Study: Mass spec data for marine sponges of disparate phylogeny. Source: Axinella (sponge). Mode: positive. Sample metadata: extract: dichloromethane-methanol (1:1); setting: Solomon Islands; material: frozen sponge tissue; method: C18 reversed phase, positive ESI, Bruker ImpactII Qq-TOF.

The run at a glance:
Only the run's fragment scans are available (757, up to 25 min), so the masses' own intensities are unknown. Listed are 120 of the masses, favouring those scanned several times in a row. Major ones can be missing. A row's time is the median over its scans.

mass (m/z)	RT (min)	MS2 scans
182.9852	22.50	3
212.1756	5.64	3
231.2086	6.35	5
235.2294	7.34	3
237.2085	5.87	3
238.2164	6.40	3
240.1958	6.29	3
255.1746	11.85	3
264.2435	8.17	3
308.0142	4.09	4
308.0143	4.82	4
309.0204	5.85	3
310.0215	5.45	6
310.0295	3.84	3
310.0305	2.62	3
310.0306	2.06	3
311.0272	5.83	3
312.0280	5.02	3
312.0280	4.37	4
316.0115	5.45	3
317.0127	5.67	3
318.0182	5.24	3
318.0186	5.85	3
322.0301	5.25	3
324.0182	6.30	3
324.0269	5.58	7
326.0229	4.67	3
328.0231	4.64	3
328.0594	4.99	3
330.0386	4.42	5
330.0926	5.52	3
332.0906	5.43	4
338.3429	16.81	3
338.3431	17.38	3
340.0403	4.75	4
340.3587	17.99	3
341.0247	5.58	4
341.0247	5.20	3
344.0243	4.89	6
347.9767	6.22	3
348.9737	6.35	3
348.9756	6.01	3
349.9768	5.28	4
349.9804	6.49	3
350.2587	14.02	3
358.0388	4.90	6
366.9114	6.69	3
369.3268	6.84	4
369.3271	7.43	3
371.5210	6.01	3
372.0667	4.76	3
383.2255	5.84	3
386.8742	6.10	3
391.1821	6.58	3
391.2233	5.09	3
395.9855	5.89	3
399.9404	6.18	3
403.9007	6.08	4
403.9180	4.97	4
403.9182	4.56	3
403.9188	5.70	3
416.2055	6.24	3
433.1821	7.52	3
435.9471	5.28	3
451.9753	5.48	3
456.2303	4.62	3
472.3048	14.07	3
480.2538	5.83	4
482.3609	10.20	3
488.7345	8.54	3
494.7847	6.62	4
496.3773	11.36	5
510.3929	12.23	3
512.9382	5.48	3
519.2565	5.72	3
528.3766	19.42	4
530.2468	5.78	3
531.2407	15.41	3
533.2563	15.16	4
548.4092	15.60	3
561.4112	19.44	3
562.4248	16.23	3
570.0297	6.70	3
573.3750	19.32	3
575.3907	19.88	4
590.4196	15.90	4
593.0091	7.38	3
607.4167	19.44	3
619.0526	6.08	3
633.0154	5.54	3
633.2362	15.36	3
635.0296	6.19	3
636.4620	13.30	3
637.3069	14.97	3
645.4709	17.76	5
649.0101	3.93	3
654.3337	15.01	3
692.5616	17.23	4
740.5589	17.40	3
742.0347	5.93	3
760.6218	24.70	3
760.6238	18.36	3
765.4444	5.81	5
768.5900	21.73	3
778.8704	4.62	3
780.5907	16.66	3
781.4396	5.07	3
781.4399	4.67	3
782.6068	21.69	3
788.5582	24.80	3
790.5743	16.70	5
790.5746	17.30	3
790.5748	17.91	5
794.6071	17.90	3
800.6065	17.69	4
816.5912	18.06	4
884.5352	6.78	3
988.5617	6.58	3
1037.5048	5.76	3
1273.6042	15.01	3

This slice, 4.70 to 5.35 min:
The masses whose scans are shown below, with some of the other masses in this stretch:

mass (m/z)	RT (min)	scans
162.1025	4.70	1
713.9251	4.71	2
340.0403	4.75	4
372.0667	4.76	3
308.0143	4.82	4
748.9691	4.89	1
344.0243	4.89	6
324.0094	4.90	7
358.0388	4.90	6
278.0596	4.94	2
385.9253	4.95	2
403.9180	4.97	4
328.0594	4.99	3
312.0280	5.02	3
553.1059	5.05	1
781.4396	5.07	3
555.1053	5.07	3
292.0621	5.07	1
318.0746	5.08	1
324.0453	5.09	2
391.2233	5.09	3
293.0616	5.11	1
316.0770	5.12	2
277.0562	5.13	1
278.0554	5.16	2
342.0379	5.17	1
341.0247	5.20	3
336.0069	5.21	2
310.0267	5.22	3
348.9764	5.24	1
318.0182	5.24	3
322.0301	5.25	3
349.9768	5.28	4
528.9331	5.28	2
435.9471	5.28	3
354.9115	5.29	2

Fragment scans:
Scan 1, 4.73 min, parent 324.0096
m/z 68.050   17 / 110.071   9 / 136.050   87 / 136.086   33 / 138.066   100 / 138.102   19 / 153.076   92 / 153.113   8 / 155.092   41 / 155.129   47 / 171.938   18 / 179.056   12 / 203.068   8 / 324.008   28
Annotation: Likely formula C11H10BrN5O2 ([M+H]+, ion C11H11BrN5O2+).
Peak assignments:
- 324.008 precursor
- 179.056 C7H7N4O2+
- 153.076 C6H9N4O+
- 138.066 C6H8N3O+
- 136.086 C7H10N3+
- 136.050 C6H6N3O+
- 110.071 C5H8N3+
- 68.050 C4H6N+

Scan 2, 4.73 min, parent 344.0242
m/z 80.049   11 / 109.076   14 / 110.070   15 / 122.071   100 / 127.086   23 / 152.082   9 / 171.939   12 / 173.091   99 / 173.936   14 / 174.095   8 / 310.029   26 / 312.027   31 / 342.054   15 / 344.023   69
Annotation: Small ions: 122.071 C6H8N3+, 109.076 C6H9N2+, 80.049 C5H6N+. No formula scored well. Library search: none.

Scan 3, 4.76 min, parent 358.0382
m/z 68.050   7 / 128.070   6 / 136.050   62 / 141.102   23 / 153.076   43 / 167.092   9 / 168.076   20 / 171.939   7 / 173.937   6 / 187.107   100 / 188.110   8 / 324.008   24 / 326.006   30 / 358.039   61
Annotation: Small ions: 68.050 C4H6N+. No formula scored well. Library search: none.

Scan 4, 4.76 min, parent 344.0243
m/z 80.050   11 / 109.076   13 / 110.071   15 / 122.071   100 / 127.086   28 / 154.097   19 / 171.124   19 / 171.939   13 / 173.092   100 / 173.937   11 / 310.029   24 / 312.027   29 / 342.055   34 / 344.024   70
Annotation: Small ions: 122.071 C6H8N3+, 110.071 C5H8N3+, 109.076 C6H9N2+, 80.050 C5H6N+. Commonly read as 110.071 (histidine immonium), though other structures fit. No formula scored well. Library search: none.

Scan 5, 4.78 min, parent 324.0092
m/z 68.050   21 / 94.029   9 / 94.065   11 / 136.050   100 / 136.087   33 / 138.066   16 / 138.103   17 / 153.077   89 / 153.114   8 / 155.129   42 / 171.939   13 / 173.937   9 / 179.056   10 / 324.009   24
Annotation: Likely formula C11H10BrN5O2 ([M+H]+, ion C11H11BrN5O2+).
Peak assignments:
- 324.009 precursor
- 179.056 C7H7N4O2+
- 171.939 C5H3BrNO+
- 153.077 C6H9N4O+
- 138.066 C6H8N3O+
- 136.087 C7H10N3+
- 136.050 C6H6N3O+
- 94.065 C6H8N+
- 94.029 C5H4NO+
- 68.050 C4H6N+

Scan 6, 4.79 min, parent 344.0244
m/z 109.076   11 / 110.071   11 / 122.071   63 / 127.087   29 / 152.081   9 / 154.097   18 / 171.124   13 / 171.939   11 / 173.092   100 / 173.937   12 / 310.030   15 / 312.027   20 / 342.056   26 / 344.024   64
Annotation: Small ions: 122.071 C6H8N3+, 110.071 C5H8N3+, 109.076 C6H9N2+. Tentative formulas, best first: C9H12N3NaO8P+ 0.31. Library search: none.

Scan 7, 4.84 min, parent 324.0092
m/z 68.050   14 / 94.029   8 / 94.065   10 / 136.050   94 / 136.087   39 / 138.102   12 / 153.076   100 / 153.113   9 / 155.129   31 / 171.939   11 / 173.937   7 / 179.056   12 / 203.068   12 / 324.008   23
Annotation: Likely formula C11H10BrN5O2 ([M+H]+, ion C11H11BrN5O2+).
Peak assignments:
- 324.008 precursor
- 203.068 C10H9N3O2+•
- 179.056 C7H7N4O2+
- 171.939 C5H3BrNO+
- 153.076 C6H9N4O+
- 136.087 C7H10N3+
- 136.050 C6H6N3O+
- 94.065 C6H8N+
- 94.029 C5H4NO+
- 68.050 C4H6N+

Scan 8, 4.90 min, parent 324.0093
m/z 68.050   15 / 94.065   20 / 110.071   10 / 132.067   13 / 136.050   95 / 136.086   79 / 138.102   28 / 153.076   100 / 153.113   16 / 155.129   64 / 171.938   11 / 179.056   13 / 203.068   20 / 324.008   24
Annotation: Likely formula C11H10BrN5O2 ([M+H]+, ion C11H11BrN5O2+).
Peak assignments:
- 324.008 precursor
- 203.068 C10H9N3O2+•
- 179.056 C7H7N4O2+
- 153.076 C6H9N4O+
- 136.086 C7H10N3+
- 136.050 C6H6N3O+
- 132.067 C8H8N2+•
- 110.071 C5H8N3+
- 94.065 C6H8N+
- 68.050 C4H6N+

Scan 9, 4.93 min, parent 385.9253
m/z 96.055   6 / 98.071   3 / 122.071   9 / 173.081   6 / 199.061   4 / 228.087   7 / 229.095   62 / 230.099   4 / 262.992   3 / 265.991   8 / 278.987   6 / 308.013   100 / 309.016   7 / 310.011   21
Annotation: Likely formula C11H9Br2N5O ([M+H]+, ion C11H10Br2N5O+). Some main peaks are unassigned, so the spectrum may be mixed.

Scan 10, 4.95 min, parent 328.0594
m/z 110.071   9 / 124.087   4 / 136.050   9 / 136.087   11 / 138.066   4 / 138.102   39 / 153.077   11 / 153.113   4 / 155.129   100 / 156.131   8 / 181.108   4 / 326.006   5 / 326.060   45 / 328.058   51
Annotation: Small ions: 138.102 C7H12N3+, 136.087 C7H10N3+, 110.071 C5H8N3+. No formula scored well. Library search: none.

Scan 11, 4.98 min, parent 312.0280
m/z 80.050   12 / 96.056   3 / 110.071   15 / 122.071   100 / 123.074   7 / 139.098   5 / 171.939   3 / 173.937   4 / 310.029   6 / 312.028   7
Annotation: Small ions: 122.071 C6H8N3+, 80.050 C5H6N+. No formula scored well. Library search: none.

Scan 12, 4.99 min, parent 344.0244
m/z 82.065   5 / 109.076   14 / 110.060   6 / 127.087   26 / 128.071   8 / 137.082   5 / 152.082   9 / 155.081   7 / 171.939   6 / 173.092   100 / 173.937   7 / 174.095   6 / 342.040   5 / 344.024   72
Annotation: Likely formula C12H14BrN3O4 ([M+H]+, ion C12H15BrN3O4+).
Ranked candidates for C12H14BrN3O4 [M+H]+:
- manzacidin A, CC1(COC(=O)c2cc(Br)c[nH]2)CC(C(=O)O)N=CN1 0.62
- CC1(COC(=O)c2ccc(Br)[nH]2)CC(C(=O)O)N=CN1 0.04
- none of these 0.34
Peak assignments:
- 344.024 precursor
- 173.092 C7H13N2O3+
- 171.939 C5H3BrNO+
- 155.081 C7H11N2O2+
- 152.082 C7H10N3O+
- 128.071 C6H10NO2+
- 127.087 C6H11N2O+
- 110.060 C6H8NO+
- 109.076 C6H9N2+
- 82.065 C5H8N+

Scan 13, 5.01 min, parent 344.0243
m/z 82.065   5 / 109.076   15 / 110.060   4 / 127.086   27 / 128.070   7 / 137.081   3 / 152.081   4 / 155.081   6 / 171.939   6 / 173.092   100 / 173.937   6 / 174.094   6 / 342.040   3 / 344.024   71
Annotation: Likely formula C12H14BrN3O4 ([M+H]+, ion C12H15BrN3O4+).
Ranked candidates for C12H14BrN3O4 [M+H]+:
- manzacidin A, CC1(COC(=O)c2cc(Br)c[nH]2)CC(C(=O)O)N=CN1 0.62
- CC1(COC(=O)c2ccc(Br)[nH]2)CC(C(=O)O)N=CN1 0.04
- none of these 0.34
Peak assignments:
- 344.024 precursor
- 173.092 C7H13N2O3+
- 171.939 C5H3BrNO+
- 155.081 C7H11N2O2+
- 152.081 C7H10N3O+
- 128.070 C6H10NO2+
- 127.086 C6H11N2O+
- 110.060 C6H8NO+
- 109.076 C6H9N2+
- 82.065 C5H8N+

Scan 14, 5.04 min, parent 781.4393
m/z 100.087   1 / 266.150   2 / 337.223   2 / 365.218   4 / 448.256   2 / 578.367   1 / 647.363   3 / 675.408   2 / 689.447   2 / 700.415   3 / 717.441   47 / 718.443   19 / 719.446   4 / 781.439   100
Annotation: [M+H]+ of C35H60N10O8S; a weak lead is Hymenamide F, CC(C)CC1NC(=O)C(CC[S+](C)[O-])NC(=O)C(C(C)C)NC(=O)C(C)NC(=O)C2CCCN2C(=O)C2CCCN2C(=O)C(CCCNC(=N)N)NC1=O or something close to it. Class: Carboxylic acids and derivatives.
Ranked candidates for C35H60N10O8S [M+H]+:
- Hymenamide F, CC(C)CC1NC(=O)C(CC[S+](C)[O-])NC(=O)C(C(C)C)NC(=O)C(C)NC(=O)C2CCCN2C(=O)C2CCCN2C(=O)C(CCCNC(=N)N)NC1=O 0.23
- none of these 0.77

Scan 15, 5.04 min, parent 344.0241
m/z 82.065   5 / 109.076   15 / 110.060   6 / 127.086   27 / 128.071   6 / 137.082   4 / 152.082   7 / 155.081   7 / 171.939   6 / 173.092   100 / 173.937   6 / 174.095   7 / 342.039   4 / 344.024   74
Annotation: Likely formula C12H14BrN3O4 ([M+H]+, ion C12H15BrN3O4+).
Ranked candidates for C12H14BrN3O4 [M+H]+:
- manzacidin A, CC1(COC(=O)c2cc(Br)c[nH]2)CC(C(=O)O)N=CN1 0.62
- CC1(COC(=O)c2ccc(Br)[nH]2)CC(C(=O)O)N=CN1 0.04
- none of these 0.34
Peak assignments:
- 344.024 precursor
- 173.092 C7H13N2O3+
- 171.939 C5H3BrNO+
- 155.081 C7H11N2O2+
- 152.082 C7H10N3O+
- 128.071 C6H10NO2+
- 127.086 C6H11N2O+
- 110.060 C6H8NO+
- 109.076 C6H9N2+
- 82.065 C5H8N+

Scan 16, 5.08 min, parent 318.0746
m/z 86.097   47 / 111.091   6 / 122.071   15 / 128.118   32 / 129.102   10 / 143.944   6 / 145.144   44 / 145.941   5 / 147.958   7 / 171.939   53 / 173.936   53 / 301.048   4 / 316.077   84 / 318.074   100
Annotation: Likely formula C11H18BrN5O ([M+H]+, ion C11H19BrN5O+). The selected precursor is its M+2 isotope peak.

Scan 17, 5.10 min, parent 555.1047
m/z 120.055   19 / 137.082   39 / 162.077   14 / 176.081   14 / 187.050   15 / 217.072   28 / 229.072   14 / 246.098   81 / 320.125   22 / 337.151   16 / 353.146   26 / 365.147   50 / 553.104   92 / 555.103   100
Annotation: Small ions: 120.055 C6H6N3+. No formula scored well. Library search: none.

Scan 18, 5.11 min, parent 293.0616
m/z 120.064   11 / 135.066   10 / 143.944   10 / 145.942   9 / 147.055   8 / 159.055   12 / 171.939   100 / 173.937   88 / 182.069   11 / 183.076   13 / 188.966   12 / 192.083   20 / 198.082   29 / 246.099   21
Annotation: No formula scored well. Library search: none.

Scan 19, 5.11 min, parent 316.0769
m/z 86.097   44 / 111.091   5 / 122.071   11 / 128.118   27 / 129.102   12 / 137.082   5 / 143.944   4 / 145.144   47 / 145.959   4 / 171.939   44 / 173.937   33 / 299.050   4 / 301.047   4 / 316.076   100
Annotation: Tentatively Laughine, N=C(N)NCCCCCNC(=O)c1cc(Br)c[nH]1 (C11H18BrN5O, [M+H]+). Class: Carboxylic acids and derivatives.
Ranked candidates for C11H18BrN5O [M+H]+:
- Laughine, N=C(N)NCCCCCNC(=O)c1cc(Br)c[nH]1 0.54
- none of these 0.46
Peak assignments:
- 316.076 precursor
- 299.050 C11H16BrN4O+ (loss of NH3)
- 171.939 C5H3BrNO+
- 145.959 C4H5BrN+
- 145.144 C6H17N4+
- 143.944 C4H3BrN+
- 137.082 C6H9N4+
- 129.102 C6H13N2O+
- 128.118 C6H14N3+
- 122.071 C6H8N3+
- 111.091 C6H11N2+
- 86.097 C5H12N+

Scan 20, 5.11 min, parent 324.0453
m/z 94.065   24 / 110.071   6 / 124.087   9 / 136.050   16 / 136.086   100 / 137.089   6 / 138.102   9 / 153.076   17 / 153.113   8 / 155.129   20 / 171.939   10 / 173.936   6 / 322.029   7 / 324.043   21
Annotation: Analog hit: N-[3-(2-amino-1H-imidazol-5-yl)prop-2-enyl]-4-bromo-1H-pyrrole-2-carboxamide | Nc1nc(C=CCNC(=O)c2cc(Br)c[nH]2)c[nH]1 | [M+H]+ | delta +14.0157 | +CH2. Formula C12H14BrN5O, [M+H]+. Treat the relationship as a lead only.
Peak assignments:
- 324.043 precursor
- 153.113 C7H13N4+
- 136.086 C7H10N3+
- 124.087 C6H10N3+
- 110.071 C5H8N3+
- 94.065 C6H8N+

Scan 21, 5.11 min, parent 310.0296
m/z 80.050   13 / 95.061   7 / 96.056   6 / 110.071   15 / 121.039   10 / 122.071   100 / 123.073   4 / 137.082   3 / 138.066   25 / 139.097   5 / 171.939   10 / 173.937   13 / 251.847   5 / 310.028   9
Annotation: Level 3: C11H12BrN5O | [M+H]+ | N-[3-(2-amino-1H-imidazol-5-yl)prop-2-enyl]-4-bromo-1H-pyrrole-2-carboxamide or isomer | Nc1nc(C=CCNC(=O)c2cc(Br)c[nH]2)c[nH]1. Compound class: Carboxylic acids and derivatives.
Peak assignments:
- 310.028 precursor
- 171.939 C5H3BrNO+
- 139.097 C6H11N4+
- 137.082 C6H9N4+
- 122.071 C6H8N3+
- 110.071 C5H8N3+
- 96.056 C4H6N3+
- 80.050 C5H6N+

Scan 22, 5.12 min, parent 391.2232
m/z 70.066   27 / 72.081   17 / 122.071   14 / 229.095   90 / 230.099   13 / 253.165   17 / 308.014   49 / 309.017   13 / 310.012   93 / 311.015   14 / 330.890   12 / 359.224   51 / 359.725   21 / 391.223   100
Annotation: Small ions: 122.071 C6H8N3+, 72.081 C4H10N+, 70.066 C4H8N+. Commonly read as 70.066 (proline immonium), though other structures fit. No formula scored well. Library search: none.

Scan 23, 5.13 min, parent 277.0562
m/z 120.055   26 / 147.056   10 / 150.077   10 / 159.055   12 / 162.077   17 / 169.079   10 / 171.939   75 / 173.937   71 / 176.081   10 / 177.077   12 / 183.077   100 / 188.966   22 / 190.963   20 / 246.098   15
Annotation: Small ions: 120.055 C6H6N3+. No formula scored well. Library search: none.

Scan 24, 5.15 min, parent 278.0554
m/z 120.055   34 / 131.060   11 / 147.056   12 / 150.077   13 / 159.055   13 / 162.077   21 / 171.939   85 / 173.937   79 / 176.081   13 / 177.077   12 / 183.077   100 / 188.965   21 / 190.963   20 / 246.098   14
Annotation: Small ions: 131.060 C8H7N2+, 120.055 C6H6N3+. No formula scored well. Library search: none.

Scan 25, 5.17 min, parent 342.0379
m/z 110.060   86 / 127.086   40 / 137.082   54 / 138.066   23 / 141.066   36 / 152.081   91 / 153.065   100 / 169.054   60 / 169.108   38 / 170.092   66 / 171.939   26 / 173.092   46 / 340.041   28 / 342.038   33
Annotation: Small ions: 152.081 C7H10N3O+, 141.066 C6H9N2O2+. No formula scored well. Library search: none.

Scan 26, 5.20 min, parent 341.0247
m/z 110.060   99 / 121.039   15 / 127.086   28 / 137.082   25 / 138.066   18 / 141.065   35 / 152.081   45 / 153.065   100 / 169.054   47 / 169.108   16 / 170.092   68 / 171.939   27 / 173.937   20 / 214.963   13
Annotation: Likely formula C12H13BrN4O3 ([M+H]+, ion C12H14BrN4O3+).
Peak assignments:
- 171.939 C5H3BrNO+
- 170.092 C7H12N3O2+
- 153.065 C7H9N2O2+
- 152.081 C7H10N3O+
- 141.065 C6H9N2O2+
- 138.066 C6H8N3O+
- 137.082 C6H9N4+
- 127.086 C6H11N2O+
- 121.039 C6H5N2O+
- 110.060 C6H8NO+

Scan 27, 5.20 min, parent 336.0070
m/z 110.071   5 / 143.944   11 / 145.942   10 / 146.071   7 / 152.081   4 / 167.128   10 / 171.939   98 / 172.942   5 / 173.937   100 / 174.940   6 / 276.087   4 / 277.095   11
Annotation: Likely inorganic or metal-containing ion.

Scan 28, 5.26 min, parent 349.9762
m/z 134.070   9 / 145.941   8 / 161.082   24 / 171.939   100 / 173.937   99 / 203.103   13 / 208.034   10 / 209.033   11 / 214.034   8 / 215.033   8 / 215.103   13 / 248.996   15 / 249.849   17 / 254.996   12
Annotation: Likely iron adduct ion: FeC13H12NO5S+.

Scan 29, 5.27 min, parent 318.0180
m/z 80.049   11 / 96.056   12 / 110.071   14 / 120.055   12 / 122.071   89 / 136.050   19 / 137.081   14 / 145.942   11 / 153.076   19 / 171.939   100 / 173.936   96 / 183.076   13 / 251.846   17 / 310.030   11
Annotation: Small ions: 80.049 C5H6N+. No formula scored well. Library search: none.

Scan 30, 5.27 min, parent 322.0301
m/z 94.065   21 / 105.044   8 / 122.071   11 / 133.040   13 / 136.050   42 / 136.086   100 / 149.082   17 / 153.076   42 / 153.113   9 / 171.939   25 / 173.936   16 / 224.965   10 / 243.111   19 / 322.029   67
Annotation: Tentative composition C12H13BrN5O+.
Peak assignments:
- 322.029 precursor
- 243.111 C12H13N5O+•
- 171.939 C5H3BrNO+
- 153.076 C6H9N4O+
- 149.082 C7H9N4+
- 136.086 C7H10N3+
- 136.050 C6H6N3O+
- 133.040 C7H5N2O+
- 122.071 C6H8N3+
- 105.044 C6H5N2+
- 94.065 C6H8N+

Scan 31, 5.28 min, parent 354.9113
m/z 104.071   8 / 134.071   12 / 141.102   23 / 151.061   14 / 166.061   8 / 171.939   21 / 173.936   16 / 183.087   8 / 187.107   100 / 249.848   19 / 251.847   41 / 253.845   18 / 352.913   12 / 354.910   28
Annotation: Likely inorganic or metal-containing ion. A better scan would help confirm this.

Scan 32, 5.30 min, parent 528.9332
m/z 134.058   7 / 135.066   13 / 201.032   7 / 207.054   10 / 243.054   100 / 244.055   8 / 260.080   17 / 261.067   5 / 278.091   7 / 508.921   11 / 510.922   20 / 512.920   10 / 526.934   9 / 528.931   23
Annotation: Precursor loses H2O to 510.922. Tentative formulas, best first: C16H12BrFKN2O10+ 0.13. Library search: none.

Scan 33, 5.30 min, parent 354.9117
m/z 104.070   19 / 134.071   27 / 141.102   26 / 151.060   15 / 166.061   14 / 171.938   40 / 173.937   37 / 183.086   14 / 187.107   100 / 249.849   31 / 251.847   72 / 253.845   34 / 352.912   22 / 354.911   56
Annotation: Likely inorganic or metal-containing ion. A better scan would help confirm this.

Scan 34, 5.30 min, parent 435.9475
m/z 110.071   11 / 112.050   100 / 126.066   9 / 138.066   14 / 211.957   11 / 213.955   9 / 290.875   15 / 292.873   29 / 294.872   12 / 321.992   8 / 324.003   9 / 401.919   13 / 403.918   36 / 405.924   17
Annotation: Small ions: 138.066 C6H8N3O+, 126.066 C5H8N3O+, 112.050 C4H6N3O+, 110.071 C5H8N3+. No formula scored well. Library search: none.

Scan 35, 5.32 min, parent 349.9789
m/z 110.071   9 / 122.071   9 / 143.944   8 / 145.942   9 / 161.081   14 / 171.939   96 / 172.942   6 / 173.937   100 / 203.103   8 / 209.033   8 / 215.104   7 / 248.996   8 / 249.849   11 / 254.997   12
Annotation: Likely iron adduct ion: FeC13H12NO5S+.

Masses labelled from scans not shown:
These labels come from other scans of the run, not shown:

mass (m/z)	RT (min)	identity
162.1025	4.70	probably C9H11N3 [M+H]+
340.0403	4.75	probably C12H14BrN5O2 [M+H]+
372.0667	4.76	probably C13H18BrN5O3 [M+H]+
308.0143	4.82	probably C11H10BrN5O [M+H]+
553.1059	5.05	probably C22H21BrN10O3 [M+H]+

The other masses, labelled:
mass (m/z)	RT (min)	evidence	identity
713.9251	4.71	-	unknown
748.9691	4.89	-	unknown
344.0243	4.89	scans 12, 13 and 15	probably C12H14BrN3O4 [M+H]+
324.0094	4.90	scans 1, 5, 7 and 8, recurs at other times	probably C11H10BrN5O2 [M+H]+ (perhaps background, or a peak's tail)
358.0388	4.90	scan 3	unknown
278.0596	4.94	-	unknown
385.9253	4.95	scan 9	probably C11H9Br2N5O [M+H]+ (the spectrum may be mixed)
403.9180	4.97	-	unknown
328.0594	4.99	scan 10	unknown
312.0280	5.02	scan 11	unknown
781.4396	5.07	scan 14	tentatively Hymenamide F or an isomer, C35H60N10O8S [M+H]+
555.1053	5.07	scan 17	unknown
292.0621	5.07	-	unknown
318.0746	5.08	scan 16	perhaps an isotope peak of C11H19BrN5O+
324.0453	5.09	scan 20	probably C12H14BrN5O [M+H]+
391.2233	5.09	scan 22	unknown
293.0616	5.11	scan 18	unknown
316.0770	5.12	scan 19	tentatively Laughine, C11H18BrN5O [M+H]+
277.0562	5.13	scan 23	unknown
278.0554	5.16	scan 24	unknown
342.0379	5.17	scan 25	unknown
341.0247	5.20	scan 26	probably C12H13BrN4O3 [M+H]+
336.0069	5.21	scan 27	probably an inorganic or metal-containing ion
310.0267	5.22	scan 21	tentatively N-[3-(2-amino-1H-imidazol-5-yl)prop-2-enyl]-4-bromo-1H-pyrrole-2-carboxamide or an isomer, C11H12BrN5O [M+H]+
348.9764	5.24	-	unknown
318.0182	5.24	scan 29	unknown
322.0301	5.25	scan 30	tentatively C12H13BrN5O+
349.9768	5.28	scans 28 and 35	probably an iron adduct ion
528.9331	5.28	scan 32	unknown
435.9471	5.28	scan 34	unknown
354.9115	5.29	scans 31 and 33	probably an inorganic or metal-containing ion